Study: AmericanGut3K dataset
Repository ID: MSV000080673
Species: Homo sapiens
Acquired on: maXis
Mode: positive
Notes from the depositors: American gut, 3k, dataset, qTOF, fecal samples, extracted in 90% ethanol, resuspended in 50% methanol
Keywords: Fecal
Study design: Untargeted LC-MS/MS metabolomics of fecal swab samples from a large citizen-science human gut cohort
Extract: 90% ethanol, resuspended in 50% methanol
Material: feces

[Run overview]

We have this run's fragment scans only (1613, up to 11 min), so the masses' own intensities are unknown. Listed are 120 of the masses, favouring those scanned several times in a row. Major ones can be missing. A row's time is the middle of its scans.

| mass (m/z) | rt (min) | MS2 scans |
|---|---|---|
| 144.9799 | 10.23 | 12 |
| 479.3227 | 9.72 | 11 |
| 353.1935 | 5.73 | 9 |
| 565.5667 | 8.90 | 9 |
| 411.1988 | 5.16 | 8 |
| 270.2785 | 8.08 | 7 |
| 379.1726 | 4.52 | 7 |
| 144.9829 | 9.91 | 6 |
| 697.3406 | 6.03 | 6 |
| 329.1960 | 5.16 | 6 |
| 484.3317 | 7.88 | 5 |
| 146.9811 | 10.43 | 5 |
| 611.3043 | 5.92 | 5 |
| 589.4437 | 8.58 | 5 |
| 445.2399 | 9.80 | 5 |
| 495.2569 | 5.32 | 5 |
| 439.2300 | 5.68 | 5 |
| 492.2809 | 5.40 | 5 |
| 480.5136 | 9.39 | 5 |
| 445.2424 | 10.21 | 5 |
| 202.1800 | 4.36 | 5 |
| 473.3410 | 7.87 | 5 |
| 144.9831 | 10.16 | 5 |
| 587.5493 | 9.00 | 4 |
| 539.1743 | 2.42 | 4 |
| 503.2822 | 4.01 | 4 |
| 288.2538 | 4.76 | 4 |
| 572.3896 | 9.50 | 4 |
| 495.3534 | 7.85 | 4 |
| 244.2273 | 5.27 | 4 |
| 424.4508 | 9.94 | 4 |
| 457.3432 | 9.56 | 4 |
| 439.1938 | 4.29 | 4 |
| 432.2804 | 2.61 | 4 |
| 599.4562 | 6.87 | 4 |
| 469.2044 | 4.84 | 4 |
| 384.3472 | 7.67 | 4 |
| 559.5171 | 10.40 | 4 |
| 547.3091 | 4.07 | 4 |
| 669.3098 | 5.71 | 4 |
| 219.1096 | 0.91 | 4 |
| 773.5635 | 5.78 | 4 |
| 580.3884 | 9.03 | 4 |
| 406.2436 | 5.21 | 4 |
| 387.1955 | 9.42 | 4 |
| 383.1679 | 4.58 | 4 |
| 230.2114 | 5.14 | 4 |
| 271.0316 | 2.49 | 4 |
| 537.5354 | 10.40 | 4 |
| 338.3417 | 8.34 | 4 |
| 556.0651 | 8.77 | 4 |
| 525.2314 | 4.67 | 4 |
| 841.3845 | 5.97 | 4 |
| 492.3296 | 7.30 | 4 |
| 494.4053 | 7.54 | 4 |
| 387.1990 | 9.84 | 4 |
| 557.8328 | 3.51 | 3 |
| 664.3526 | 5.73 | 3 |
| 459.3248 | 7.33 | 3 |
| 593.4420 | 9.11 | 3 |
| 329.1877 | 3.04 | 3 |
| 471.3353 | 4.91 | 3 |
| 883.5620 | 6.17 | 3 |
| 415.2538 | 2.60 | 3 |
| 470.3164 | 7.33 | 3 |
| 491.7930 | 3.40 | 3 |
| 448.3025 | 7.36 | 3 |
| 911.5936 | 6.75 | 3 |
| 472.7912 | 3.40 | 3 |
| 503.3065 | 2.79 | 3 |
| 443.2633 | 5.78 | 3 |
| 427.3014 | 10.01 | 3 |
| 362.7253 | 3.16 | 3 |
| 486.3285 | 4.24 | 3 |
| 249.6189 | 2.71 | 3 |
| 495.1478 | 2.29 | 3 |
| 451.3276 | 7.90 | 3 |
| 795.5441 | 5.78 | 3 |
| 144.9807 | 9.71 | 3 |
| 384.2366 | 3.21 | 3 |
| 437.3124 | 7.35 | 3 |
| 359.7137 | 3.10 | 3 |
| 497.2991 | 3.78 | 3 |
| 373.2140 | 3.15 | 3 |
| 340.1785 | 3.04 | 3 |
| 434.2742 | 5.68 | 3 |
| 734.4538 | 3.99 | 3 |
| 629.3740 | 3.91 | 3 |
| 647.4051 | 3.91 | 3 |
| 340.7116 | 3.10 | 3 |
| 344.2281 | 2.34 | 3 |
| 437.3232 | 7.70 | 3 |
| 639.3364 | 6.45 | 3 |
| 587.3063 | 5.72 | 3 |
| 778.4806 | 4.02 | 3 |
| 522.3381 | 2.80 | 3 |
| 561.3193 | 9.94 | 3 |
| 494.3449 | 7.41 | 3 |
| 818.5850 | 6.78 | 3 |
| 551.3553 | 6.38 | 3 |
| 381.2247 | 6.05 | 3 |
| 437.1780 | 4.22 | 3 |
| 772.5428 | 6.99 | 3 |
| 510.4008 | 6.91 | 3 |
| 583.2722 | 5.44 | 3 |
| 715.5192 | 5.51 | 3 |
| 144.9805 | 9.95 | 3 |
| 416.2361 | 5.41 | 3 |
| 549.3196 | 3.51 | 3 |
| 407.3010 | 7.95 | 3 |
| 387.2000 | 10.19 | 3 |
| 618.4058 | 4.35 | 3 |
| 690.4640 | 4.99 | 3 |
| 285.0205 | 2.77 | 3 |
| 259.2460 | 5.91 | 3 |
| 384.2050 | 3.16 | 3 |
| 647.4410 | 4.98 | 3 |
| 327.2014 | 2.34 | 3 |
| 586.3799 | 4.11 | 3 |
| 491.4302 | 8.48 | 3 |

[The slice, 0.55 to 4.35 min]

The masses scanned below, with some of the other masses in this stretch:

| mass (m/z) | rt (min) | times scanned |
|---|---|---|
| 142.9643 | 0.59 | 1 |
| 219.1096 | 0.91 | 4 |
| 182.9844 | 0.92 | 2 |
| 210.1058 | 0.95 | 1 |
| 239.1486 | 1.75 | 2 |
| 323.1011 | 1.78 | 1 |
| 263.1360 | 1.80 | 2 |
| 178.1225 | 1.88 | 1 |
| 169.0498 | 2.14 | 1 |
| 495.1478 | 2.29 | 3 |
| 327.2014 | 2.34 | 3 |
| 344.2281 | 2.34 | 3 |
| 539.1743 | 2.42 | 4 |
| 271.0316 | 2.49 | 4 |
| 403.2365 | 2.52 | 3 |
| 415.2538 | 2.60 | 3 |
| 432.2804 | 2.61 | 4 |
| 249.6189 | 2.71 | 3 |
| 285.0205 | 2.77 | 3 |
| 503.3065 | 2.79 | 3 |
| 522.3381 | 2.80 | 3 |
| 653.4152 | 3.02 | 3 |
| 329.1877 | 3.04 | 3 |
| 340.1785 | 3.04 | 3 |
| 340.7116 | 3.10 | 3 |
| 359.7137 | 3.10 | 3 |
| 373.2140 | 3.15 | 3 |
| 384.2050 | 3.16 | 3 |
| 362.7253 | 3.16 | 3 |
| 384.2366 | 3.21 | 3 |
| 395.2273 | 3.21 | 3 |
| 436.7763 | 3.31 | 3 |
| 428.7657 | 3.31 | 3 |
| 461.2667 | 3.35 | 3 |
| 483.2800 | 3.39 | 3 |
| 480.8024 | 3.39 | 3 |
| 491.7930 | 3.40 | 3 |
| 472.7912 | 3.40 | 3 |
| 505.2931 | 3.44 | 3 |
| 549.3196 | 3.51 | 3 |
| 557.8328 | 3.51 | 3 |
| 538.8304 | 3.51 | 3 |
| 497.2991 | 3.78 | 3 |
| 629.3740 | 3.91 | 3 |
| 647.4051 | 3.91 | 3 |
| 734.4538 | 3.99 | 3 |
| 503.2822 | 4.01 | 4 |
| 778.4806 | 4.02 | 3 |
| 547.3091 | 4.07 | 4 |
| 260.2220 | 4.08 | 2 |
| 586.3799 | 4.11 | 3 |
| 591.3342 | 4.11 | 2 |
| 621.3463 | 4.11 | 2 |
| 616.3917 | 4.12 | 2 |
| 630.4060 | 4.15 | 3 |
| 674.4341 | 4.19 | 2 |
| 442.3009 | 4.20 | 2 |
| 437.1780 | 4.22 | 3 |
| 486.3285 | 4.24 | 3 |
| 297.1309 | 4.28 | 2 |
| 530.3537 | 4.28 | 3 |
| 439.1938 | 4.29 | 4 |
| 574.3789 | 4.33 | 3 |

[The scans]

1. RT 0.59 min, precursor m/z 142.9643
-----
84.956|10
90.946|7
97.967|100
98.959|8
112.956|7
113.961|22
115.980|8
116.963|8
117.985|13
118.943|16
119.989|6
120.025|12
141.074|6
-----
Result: Likely inorganic or metal-containing ion. Confidence 0.80.

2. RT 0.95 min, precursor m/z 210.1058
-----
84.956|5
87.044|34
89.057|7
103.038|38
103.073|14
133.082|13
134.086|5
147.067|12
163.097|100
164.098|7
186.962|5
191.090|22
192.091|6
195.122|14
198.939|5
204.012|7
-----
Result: Unknown.

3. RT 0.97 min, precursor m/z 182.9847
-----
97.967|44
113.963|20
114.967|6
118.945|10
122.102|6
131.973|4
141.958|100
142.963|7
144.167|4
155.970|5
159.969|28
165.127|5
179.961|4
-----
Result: Likely inorganic or metal-containing ion. Confidence 0.80.

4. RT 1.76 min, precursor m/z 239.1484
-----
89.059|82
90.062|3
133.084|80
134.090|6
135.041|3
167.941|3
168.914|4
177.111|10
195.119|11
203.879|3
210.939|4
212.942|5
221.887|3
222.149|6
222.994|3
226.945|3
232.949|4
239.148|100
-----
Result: Likely pentaethylene glycol, OCCOCCOCCOCCOCCO (C10H22O6, [M+H]+). Confidence 0.86. Likely class: Organooxygen compounds. A better scan would help confirm this.
Peaks:
239.148 precursor
89.059 C4H9O2+ from *CCOCCO
Ranked candidates for C10H22O6 [M+H]+:
pentaethylene glycol, OCCOCCOCCOCCOCCO, p=0.86
none of these, p=0.14

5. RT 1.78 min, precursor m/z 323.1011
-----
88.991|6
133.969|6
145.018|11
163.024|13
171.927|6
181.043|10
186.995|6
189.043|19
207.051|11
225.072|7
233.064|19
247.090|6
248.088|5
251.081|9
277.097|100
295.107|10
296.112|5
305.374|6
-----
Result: Likely formula C18H14N2O4 ([M+H]+, ion C18H15N2O4+). A better scan would help confirm this. Confidence 0.73.
Peaks:
295.107 C17H15N2O3+
277.097 C17H13N2O2+
251.081 C15H11N2O2+
207.051 C10H9NO4+•

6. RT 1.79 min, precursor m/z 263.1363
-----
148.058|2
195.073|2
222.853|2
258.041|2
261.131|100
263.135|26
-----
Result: Tentative composition C12H20N2NaO3+. Another ion of the same compound would help confirm this.

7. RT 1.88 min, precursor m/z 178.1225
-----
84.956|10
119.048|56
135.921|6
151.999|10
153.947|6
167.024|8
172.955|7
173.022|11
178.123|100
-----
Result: Tentative composition C11H16NO+. Confidence 0.86.
Peaks:
178.123 precursor
119.048 C8H7O+

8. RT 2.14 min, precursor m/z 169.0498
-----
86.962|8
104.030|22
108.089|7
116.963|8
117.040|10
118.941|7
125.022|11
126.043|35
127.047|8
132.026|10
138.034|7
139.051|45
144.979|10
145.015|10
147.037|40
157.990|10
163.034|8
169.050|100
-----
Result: Tentative composition C8H9O4+. Another ion of the same compound would help confirm this.

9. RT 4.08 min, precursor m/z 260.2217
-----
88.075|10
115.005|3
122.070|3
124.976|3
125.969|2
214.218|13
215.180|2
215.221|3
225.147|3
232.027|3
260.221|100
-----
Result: Likely formula C14H29NO3 ([M+H]+, ion C14H30NO3+).

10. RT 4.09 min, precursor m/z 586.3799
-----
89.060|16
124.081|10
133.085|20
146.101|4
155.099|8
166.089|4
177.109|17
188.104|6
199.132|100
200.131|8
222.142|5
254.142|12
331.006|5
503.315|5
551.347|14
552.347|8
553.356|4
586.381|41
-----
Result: Likely formula C27H52O12 ([M+NH4]+, ion C27H56NO12+). A better scan would help confirm this. Confidence 0.75.
Peaks:
586.381 precursor
199.132 C11H19O3+
133.085 C6H13O3+
89.060 C4H9O2+

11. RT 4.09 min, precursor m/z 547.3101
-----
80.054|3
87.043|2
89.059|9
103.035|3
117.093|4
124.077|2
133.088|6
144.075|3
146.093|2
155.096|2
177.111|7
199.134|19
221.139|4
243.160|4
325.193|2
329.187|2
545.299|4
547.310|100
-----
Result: Tentative composition C27H47O11+. A better scan would help confirm this.

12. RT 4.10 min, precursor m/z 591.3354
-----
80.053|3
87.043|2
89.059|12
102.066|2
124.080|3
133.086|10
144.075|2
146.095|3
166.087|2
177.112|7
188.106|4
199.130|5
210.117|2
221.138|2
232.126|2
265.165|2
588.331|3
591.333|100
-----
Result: Appears at about the same time as scan 10, and together they fit one molecule, C27H52O12, as [M+NH4]+ there and [M+Na]+ here. Going by this scan only: Tentative composition C29H51O12+. A better scan would help confirm this.

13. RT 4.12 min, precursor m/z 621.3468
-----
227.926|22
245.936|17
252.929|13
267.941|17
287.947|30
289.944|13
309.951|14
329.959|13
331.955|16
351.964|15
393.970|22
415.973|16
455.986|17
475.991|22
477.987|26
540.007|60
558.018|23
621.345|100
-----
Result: Tentative composition C28H54NaO13+. Another ion of the same compound would help confirm this. Much of the strong signal is not assigned to this ion.

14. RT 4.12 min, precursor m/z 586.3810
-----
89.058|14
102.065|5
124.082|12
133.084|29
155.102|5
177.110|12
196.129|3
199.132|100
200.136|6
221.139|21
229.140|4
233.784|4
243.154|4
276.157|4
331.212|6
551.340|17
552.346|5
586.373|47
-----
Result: Likely formula C27H52O12 ([M+NH4]+, ion C27H56NO12+). A better scan would help confirm this. Confidence 0.74.
Peaks:
586.373 precursor
551.340 C27H51O11+
221.139 C10H21O5+
199.132 C11H19O3+

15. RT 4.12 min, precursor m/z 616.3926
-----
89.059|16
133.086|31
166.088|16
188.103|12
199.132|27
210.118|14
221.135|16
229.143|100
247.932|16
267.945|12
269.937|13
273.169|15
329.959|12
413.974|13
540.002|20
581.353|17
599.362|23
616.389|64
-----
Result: Likely formula C28H54O13 ([M+NH4]+, ion C28H58NO13+). A better scan would help confirm this. Confidence 0.75.
Peaks:
616.389 precursor
599.362 C28H55O13+
581.353 C28H53O12+
273.169 C14H25O5+
229.143 C12H21O4+
199.132 C11H19O3+
133.086 C6H13O3+
89.059 C4H9O2+

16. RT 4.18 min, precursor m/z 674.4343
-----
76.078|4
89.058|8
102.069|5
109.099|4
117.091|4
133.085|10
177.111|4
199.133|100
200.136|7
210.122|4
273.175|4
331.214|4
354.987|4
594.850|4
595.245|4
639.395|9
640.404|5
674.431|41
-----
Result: Tentative composition C31H64NO14+. Confidence 0.79.
Peaks:
674.431 precursor
639.395 C31H59O13+
199.133 C11H19O3+
133.085 C6H13O3+
117.091 C6H13O2+

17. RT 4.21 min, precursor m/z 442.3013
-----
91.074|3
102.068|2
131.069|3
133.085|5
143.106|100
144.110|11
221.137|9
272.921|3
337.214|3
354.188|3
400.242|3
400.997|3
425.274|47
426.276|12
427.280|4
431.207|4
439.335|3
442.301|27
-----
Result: Likely CCCCCC(=O)OCCOCCOCCOCCOCCOCCOCCO (C20H40O9, [M+NH4]+). Confidence 0.71. Likely class: Fatty Acyls.
Peaks:
442.301 precursor
425.274 C20H41O9+
221.137 C10H21O5+ from *CCOCCOCCOCCOCCO
143.106 C8H15O2+ from *CCOC(=O)CCCCC
133.085 C6H13O3+ from *CCOCCOCCO
Ranked candidates for C20H40O9 [M+NH4]+:
CCCCCC(=O)OCCOCCOCCOCCOCCOCCOCCO, p=0.71
none of these, p=0.29

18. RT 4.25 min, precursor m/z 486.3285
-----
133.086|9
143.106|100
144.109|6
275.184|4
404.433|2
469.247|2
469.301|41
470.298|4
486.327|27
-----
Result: Tentative composition C22H48NO10+. Another ion of the same compound would help confirm this. Confidence 0.81.
Peaks:
486.327 precursor
469.301 C22H45O10+
143.106 C8H15O2+
133.086 C6H13O3+

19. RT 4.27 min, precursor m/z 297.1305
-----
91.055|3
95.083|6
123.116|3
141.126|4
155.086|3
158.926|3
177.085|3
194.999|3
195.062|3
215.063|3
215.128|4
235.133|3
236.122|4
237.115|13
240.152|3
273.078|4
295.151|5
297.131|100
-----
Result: Tentative composition C13H22NaO6+. A better scan would help confirm this.

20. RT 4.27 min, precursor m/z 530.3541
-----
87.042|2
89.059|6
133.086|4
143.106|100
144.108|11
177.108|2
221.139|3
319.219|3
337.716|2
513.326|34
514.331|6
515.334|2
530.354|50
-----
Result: Likely CCCCCC(=O)OCCOCCOCCOCCOCCOCCOCCOCCOCCO (C24H48O11, [M+NH4]+). Confidence 0.71. Likely class: Fatty Acyls.
Peaks:
530.354 precursor
513.326 C24H49O11+
143.106 C8H15O2+ from *CCOC(=O)CCCCC
133.086 C6H13O3+ from *CCOCCOCCO
89.059 C4H9O2+ from *CCOCCO
Ranked candidates for C24H48O11 [M+NH4]+:
CCCCCC(=O)OCCOCCOCCOCCOCCOCCOCCOCCOCCO, p=0.71
none of these, p=0.29

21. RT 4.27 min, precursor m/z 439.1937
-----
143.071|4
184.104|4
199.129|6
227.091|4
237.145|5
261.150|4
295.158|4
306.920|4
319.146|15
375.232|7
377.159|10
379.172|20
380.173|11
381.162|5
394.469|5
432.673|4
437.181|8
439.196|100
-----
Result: Tentative composition C20H32NaO9+. A better scan would help confirm this.

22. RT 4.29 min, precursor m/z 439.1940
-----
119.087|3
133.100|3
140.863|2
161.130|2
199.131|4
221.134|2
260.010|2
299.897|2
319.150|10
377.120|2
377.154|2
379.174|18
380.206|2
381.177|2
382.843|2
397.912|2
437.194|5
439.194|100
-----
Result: Tentative composition C20H32NaO9+. Confidence 0.81.
Peaks:
439.194 precursor
319.150 C16H24NaO5+
133.100 C10H13+

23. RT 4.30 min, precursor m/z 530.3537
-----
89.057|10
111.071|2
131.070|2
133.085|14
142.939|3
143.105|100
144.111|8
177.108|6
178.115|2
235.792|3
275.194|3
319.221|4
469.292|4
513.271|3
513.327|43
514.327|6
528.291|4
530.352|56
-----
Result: Composition C24H52NO11+; not identified further. A better scan would help confirm this.

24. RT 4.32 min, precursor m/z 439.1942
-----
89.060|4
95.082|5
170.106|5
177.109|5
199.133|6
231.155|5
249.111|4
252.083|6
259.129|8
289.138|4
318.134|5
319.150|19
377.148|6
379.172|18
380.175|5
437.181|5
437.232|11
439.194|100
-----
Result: Tentative composition C20H32NaO9+. Confidence 0.58.
Peaks:
439.194 precursor
379.172 C18H28NaO7+
319.150 C16H24NaO5+
259.129 C14H20NaO3+
249.111 C14H17O4+
199.133 C11H19O3+
89.060 C4H9O2+

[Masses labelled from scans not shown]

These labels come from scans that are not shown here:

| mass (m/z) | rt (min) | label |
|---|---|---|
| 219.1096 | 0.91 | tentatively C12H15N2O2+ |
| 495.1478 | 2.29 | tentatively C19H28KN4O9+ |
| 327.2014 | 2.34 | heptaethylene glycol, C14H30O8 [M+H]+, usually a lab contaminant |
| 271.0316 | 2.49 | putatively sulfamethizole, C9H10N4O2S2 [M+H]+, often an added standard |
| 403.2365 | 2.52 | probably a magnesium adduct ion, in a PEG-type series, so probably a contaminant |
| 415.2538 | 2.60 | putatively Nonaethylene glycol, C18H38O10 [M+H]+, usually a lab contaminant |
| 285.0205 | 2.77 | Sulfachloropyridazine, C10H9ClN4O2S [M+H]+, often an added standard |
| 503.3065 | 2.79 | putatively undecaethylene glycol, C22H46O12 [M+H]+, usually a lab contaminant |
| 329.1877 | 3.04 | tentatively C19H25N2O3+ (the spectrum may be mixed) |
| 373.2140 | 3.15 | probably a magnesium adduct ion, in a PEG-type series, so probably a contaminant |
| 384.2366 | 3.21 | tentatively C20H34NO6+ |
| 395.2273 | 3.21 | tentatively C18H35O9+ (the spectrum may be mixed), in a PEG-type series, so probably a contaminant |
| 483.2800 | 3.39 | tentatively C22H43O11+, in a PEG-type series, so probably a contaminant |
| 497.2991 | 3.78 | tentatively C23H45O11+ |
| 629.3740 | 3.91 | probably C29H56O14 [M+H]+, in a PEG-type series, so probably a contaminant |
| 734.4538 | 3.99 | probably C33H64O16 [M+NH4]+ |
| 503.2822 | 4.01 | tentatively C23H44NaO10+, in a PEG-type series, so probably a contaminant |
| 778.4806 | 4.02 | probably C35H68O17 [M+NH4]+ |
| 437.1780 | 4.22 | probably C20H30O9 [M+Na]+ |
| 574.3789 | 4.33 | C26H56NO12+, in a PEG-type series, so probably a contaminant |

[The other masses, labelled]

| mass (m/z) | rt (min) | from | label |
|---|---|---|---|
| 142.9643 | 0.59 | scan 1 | probably an inorganic or metal-containing ion |
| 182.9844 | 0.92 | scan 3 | probably an inorganic or metal-containing ion |
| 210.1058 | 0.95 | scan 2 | not assigned |
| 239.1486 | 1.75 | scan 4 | likely pentaethylene glycol, C10H22O6 [M+H]+, usually a lab contaminant |
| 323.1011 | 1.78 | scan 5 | probably C18H14N2O4 [M+H]+ |
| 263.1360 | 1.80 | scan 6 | tentatively C12H20N2NaO3+ |
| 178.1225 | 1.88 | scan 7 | tentatively C11H16NO+ |
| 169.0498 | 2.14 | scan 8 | tentatively C8H9O4+ |
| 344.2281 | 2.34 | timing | probably [M+NH4]+ of the molecule that gives 327.2014 (heptaethylene glycol), usually a lab contaminant |
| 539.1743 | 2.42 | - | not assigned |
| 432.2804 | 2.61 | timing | probably [M+NH4]+ of the molecule that gives 415.2538 (putatively Nonaethylene glycol), usually a lab contaminant |
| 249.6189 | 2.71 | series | likely a PEG-type polymer or detergent, in a series 44.026 Da apart in neutral mass |
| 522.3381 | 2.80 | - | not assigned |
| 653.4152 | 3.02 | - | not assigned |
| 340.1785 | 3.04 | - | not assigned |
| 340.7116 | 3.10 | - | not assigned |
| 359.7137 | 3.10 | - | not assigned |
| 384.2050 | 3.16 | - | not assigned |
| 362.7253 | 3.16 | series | likely a PEG-type polymer or detergent, in a series 44.026 Da apart in neutral mass |
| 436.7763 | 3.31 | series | likely a PEG-type polymer or detergent, in a series 44.026 Da apart in neutral mass |
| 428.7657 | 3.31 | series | likely a PEG-type polymer or detergent, in a series 44.026 Da apart in neutral mass |
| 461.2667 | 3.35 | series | likely a PEG-type polymer or detergent, in a series 44.026 Da apart in neutral mass |
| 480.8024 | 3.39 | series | likely a PEG-type polymer or detergent, in a series 44.026 Da apart in neutral mass |
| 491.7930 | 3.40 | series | likely a PEG-type polymer or detergent, in a series 44.026 Da apart in neutral mass |
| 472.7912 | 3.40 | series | likely a PEG-type polymer or detergent, in a series 44.026 Da apart in neutral mass |
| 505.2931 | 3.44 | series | likely a PEG-type polymer or detergent, in a series 44.026 Da apart in neutral mass |
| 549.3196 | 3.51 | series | likely a PEG-type polymer or detergent, in a series 44.026 Da apart in neutral mass |
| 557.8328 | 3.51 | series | likely a PEG-type polymer or detergent, in a series 44.026 Da apart in neutral mass |
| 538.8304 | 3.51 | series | likely a PEG-type polymer or detergent, in a series 44.026 Da apart in neutral mass |
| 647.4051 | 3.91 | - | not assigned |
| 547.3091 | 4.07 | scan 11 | tentatively C27H47O11+, in a PEG-type series, so probably a contaminant |
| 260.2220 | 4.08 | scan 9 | probably C14H29NO3 [M+H]+ |
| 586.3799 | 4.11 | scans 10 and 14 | probably C27H52O12 [M+NH4]+, in a PEG-type series, so probably a contaminant |
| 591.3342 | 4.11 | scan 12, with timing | tentatively C29H51O12+, though it may just be [M+Na]+ of the molecule that gives 586.3799 (C27H52O12) |
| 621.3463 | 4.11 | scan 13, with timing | probably [M+Na]+ of the molecule that gives 616.3917 (C28H54O13) |
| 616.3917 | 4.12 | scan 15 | probably C28H54O13 [M+NH4]+ |
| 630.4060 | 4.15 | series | likely a PEG-type polymer or detergent, in a series 44.026 Da apart in neutral mass |
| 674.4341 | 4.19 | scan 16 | tentatively C31H64NO14+, in a PEG-type series, so probably a contaminant |
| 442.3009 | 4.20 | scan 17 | likely CCCCCC(=O)OCCOCCOCCOCCOCCOCCOCCO, C20H40O9 [M+NH4]+, usually a lab contaminant |
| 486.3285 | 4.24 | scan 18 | tentatively C22H48NO10+, in a PEG-type series, so probably a contaminant |
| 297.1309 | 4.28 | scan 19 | tentatively C13H22NaO6+ |
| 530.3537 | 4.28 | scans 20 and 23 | likely CCCCCC(=O)OCCOCCOCCOCCOCCOCCOCCOCCOCCO, C24H48O11 [M+NH4]+, usually a lab contaminant |
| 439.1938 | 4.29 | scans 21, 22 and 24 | tentatively C20H32NaO9+ |

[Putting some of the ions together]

- At 2.34 min, 2 masses probably come from one molecule, heptaethylene glycol (C14H30O8), usually a lab contaminant: 327.2014 [M+H]+ and 344.2281 [M+NH4]+.
- At 2.60 min, 2 masses probably come from one molecule, putatively Nonaethylene glycol (C18H38O10), usually a lab contaminant: 415.2538 [M+H]+ and 432.2804 [M+NH4]+.
- At 4.12 min, 2 masses probably come from one molecule, C28H54O13: 616.3917 [M+NH4]+ and 621.3463 [M+Na]+.